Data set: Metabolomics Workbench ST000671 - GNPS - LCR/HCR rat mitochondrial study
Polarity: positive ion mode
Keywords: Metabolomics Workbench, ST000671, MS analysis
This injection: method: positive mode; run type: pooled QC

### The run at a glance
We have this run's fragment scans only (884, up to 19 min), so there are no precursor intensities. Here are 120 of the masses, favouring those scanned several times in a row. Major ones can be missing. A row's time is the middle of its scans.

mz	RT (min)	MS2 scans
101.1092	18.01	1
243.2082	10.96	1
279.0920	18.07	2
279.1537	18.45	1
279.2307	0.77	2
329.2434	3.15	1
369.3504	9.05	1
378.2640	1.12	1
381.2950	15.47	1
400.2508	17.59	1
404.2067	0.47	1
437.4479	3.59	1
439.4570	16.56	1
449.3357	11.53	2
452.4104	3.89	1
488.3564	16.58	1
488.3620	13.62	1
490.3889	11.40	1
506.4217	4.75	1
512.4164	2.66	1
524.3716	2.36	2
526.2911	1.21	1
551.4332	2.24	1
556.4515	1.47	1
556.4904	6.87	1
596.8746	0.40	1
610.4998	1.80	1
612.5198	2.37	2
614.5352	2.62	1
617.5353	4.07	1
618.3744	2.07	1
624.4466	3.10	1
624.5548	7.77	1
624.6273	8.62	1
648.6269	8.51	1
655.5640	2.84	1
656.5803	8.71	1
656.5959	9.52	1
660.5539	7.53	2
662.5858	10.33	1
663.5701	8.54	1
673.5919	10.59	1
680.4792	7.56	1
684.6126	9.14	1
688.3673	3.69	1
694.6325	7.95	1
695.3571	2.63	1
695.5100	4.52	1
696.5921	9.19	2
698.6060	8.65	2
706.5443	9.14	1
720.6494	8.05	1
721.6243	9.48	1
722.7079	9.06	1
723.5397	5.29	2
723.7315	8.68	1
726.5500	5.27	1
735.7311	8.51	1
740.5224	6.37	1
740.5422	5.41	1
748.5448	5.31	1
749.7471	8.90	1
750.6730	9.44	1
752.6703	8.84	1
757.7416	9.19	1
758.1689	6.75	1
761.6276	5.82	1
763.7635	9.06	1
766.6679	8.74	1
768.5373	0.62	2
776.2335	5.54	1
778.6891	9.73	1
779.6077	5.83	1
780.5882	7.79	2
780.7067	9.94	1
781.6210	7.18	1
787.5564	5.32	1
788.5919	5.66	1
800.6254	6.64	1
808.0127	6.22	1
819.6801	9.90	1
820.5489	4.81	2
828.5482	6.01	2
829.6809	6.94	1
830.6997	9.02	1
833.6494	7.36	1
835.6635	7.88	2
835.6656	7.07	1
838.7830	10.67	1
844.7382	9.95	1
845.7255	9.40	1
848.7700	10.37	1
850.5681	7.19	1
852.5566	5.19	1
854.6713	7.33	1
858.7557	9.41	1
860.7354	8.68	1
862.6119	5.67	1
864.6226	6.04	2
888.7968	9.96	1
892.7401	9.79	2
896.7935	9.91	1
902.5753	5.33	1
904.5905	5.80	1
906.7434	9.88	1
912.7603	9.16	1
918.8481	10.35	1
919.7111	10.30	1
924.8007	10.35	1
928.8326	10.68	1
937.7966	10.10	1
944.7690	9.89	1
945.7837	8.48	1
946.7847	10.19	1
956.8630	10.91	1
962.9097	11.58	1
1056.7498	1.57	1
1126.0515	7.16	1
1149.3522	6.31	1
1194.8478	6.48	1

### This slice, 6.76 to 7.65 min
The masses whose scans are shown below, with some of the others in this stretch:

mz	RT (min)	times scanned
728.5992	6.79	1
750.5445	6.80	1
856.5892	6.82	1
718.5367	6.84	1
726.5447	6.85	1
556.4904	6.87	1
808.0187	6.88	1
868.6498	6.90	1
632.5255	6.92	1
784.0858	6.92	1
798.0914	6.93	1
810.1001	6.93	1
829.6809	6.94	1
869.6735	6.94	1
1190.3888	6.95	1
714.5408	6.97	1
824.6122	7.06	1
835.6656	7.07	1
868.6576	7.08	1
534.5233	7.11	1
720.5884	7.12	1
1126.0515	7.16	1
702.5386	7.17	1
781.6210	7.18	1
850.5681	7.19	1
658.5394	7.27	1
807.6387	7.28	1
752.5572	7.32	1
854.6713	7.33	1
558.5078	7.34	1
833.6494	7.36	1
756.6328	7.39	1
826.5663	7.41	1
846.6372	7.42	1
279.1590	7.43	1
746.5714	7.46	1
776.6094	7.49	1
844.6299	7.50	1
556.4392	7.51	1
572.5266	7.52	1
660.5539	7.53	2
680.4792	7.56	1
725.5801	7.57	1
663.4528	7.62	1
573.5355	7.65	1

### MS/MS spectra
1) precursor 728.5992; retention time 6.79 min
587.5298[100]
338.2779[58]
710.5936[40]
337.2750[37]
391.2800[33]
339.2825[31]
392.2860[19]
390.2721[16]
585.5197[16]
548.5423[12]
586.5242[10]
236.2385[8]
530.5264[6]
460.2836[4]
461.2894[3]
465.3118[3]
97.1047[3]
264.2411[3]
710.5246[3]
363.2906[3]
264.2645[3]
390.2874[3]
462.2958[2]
Ion C42H82NO8+, likely [M+H]+ of C42H81NO8; structure open. (p = 0.87). Class: Sphingolipids.
Peaks: 236.2385 C16H30N+ | 337.2750 C21H37O3+ | 548.5423 C36H70NO2+ (C6H12O6 lost) | 587.5298 C35H71O6+ (C7H11NO2 lost) | 710.5936 C42H80NO7+ (H2O lost)

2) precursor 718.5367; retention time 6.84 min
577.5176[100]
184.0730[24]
Composition C39H77NO8P+; not identified further. A better scan would help confirm this.

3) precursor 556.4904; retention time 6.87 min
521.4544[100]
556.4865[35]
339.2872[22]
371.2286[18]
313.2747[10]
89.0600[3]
Composition C33H66NO5+; not identified further.

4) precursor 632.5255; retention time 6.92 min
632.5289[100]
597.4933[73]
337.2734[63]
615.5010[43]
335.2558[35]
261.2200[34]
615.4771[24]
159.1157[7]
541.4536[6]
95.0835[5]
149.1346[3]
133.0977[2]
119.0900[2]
Ion C39H70NO5+, likely [M+NH4]+ of C39H66O5; structure open. (p = 0.88). Class: Glycerolipids. A better scan would help confirm this.
Peaks: 337.2734 C21H37O3+ | 597.4933 C39H65O4+ (H2O + NH3 lost) | 615.5010 C39H67O5+ (NH3 lost) | 632.5289 C39H70NO5+ precursor

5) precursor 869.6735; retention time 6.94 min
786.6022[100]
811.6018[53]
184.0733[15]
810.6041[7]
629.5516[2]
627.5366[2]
Ion C49H94N2O8P+, likely [M+NH4]+ of C49H90NO8P; structure open. (p = 0.80).
Peaks: 184.0733 C5H15NO4P+ | 786.6022 C44H85NO8P+ (C5H9N lost) | 810.6041 C46H85NO8P+ (C3H9N lost) | 811.6018 C45H84N2O8P+ (C4H10 lost)

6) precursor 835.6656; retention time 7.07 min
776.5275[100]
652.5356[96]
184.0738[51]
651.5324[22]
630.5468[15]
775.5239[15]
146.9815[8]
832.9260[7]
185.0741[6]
Ion formula probably C49H92N2O6P+.

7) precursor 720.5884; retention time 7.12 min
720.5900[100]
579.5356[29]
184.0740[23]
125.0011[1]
Likely the lipid PC O-32:0 (C40H82NO7P, [M+H]+). (p = 0.82).
Peaks: 184.0740 C5H15NO4P+ | 579.5356 C37H71O4+ | 720.5900 C40H83NO7P+ precursor

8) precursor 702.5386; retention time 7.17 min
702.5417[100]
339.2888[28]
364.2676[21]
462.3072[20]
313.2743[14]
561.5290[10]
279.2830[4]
Composition C39H77NO7P+; not identified further. (p = 1.00). Class: Glycerophospholipids.
Peaks: 313.2743 C19H37O3+ | 339.2888 C21H39O3+ | 561.5290 C37H69O3+ (C2H8NO4P lost) | 702.5417 C39H77NO7P+ precursor

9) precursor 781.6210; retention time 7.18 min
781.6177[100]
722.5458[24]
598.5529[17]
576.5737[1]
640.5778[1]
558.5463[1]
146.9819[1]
Ion C43H87N2NaO6P+, likely [M+Na]+ of C43H87N2O6P; structure open. (p = 0.92). Class: Sphingolipids.
Peaks: 722.5458 C40H78NNaO6P+ (C3H9N lost) | 781.6177 C43H87N2NaO6P+ precursor

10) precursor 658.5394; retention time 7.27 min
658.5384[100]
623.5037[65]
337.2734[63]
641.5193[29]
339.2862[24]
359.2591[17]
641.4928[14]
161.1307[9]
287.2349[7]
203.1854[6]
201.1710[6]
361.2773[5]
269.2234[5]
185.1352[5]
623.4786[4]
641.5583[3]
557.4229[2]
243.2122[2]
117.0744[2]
[M+NH4]+ of DG 18:2_20:4, C41H68O5 (rule-based lipid annotation). Double-bond positions are not determined.
Peaks: 337.2734 C21H37O3+ | 359.2591 C23H35O3+ | 623.5037 C41H67O4+ (H2O + NH3 lost) | 641.5193 C41H69O5+ (NH3 lost) | 658.5384 C41H72NO5+ precursor

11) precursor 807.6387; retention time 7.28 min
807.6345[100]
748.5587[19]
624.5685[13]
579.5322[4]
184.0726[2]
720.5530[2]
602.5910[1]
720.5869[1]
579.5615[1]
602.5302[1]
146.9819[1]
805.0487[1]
Composition C45H89N2NaO6P+; not identified further.

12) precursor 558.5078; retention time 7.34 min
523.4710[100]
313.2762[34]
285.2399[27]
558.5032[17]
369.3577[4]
Ion formula probably C33H68NO5+.
Peaks: 313.2762 C19H37O3+ | 523.4710 C33H63O4+ (H2O + NH3 lost)

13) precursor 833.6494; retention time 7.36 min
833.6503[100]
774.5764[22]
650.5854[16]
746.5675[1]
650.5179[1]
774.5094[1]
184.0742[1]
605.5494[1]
Lipid SM 42:3;O2 (C47H91N2O6P, [M+Na]+); chains and positions are not fixed. (p = 1.00).
Peaks: 774.5764 C44H82NNaO6P+ (C3H9N lost) | 833.6503 C47H91N2NaO6P+ precursor

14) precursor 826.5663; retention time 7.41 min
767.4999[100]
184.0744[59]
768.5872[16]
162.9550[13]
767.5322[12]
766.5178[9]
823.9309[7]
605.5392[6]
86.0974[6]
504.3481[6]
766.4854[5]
Neutral losses: C3H9N to 767.4999. By mass alone: 86.0974 C5H12N+.

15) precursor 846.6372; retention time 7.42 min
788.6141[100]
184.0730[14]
Ion C50H89NO7P+, likely [M+H]+ of C50H88NO7P; structure open. (p = 0.75).
Peaks: 184.0730 C5H15NO4P+ | 788.6141 C48H85O6P+•

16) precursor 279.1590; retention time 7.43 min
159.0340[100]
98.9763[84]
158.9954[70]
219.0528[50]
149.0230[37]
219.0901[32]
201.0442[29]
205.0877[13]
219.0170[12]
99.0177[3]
Reads as calcium adduct ion (CaC10H27N2O4+). (p = 0.73)

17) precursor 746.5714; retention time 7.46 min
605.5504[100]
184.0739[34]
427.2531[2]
Ion formula probably C41H81NO8P+. (p = 0.82). Class: Glycerophospholipids.
Peaks: 184.0739 C5H15NO4P+ | 605.5504 C39H73O4+ (C2H8NO4P lost)

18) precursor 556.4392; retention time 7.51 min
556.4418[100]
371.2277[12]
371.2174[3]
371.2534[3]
Tentatively Octaethylene glycol monododecyl ether, CCCCCCCCCCCCOCCOCCOCCOCCOCCOCCOCCOCCO or a related isomer (C28H58O9, [M+NH4]+). (p = 0.51).
Structure candidates for C28H58O9 [M+NH4]+, most likely first: Octaethylene glycol monododecyl ether, CCCCCCCCCCCCOCCOCCOCCOCCOCCOCCOCCOCCO, p=0.39 | none of these, p=0.61
Peaks: 371.2277 C16H35O9+ (C12H27N lost) | 556.4418 C28H62NO9+ precursor

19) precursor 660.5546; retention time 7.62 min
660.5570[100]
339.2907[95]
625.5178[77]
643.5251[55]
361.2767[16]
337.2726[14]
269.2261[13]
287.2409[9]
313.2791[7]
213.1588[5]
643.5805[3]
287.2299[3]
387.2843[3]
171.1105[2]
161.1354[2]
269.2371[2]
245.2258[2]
[M+NH4]+ of DG 18:1_20:4, C41H70O5 (rule-based lipid annotation). Double-bond positions are not determined.
Peaks: 269.2261 C20H29+ | 339.2907 C21H39O3+ | 361.2767 C23H37O3+ | 625.5178 C41H69O4+ (H2O + NH3 lost) | 660.5570 C41H74NO5+ precursor

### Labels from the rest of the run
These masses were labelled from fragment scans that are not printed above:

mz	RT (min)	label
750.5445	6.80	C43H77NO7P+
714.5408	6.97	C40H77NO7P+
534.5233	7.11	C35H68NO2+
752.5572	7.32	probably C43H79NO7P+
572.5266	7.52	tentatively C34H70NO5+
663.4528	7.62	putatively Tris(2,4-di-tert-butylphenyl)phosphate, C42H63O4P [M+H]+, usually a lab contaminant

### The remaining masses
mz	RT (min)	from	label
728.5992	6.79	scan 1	probably C42H81NO8 [M+H]+
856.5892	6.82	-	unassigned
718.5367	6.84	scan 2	probably C39H77NO8P+
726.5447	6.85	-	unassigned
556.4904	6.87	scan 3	probably C33H66NO5+
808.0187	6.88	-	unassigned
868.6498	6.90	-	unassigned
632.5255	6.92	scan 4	probably C39H66O5 [M+NH4]+
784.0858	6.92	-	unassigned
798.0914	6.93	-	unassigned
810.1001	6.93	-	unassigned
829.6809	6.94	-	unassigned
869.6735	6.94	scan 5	probably C49H90NO8P [M+NH4]+
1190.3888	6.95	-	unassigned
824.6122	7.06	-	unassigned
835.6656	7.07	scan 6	tentatively C49H92N2O6P+
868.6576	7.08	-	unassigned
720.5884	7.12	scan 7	likely PC O-32:0, C40H82NO7P [M+H]+
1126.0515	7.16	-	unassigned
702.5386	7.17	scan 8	C39H77NO7P+
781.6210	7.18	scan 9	probably C43H87N2O6P [M+Na]+
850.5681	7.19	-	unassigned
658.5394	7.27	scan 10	DG 18:2_20:4, C41H68O5 [M+NH4]+
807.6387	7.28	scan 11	probably C45H89N2NaO6P+
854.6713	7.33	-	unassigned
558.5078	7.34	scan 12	tentatively C33H68NO5+
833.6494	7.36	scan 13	SM 42:3;O2, C47H91N2O6P [M+Na]+
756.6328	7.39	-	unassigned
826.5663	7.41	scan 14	unassigned
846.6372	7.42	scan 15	probably C50H88NO7P [M+H]+
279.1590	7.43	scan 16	probably a calcium adduct ion
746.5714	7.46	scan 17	tentatively C41H81NO8P+
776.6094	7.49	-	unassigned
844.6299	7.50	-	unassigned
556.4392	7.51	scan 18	tentatively Octaethylene glycol monododecyl ether or an isomer, C28H58O9 [M+NH4]+, usually a lab contaminant
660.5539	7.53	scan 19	DG 18:1_20:4, C41H70O5 [M+NH4]+
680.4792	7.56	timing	probably [M+NH4]+ of the molecule that gives 663.4528 (putatively Tris(2,4-di-tert-butylphenyl)phosphate), usually a lab contaminant
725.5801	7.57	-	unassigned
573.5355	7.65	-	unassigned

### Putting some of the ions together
- At 7.62 min, 2 masses probably come from one molecule, putatively Tris(2,4-di-tert-butylphenyl)phosphate (C42H63O4P), usually a lab contaminant: 663.4528 [M+H]+ and 680.4792 [M+NH4]+.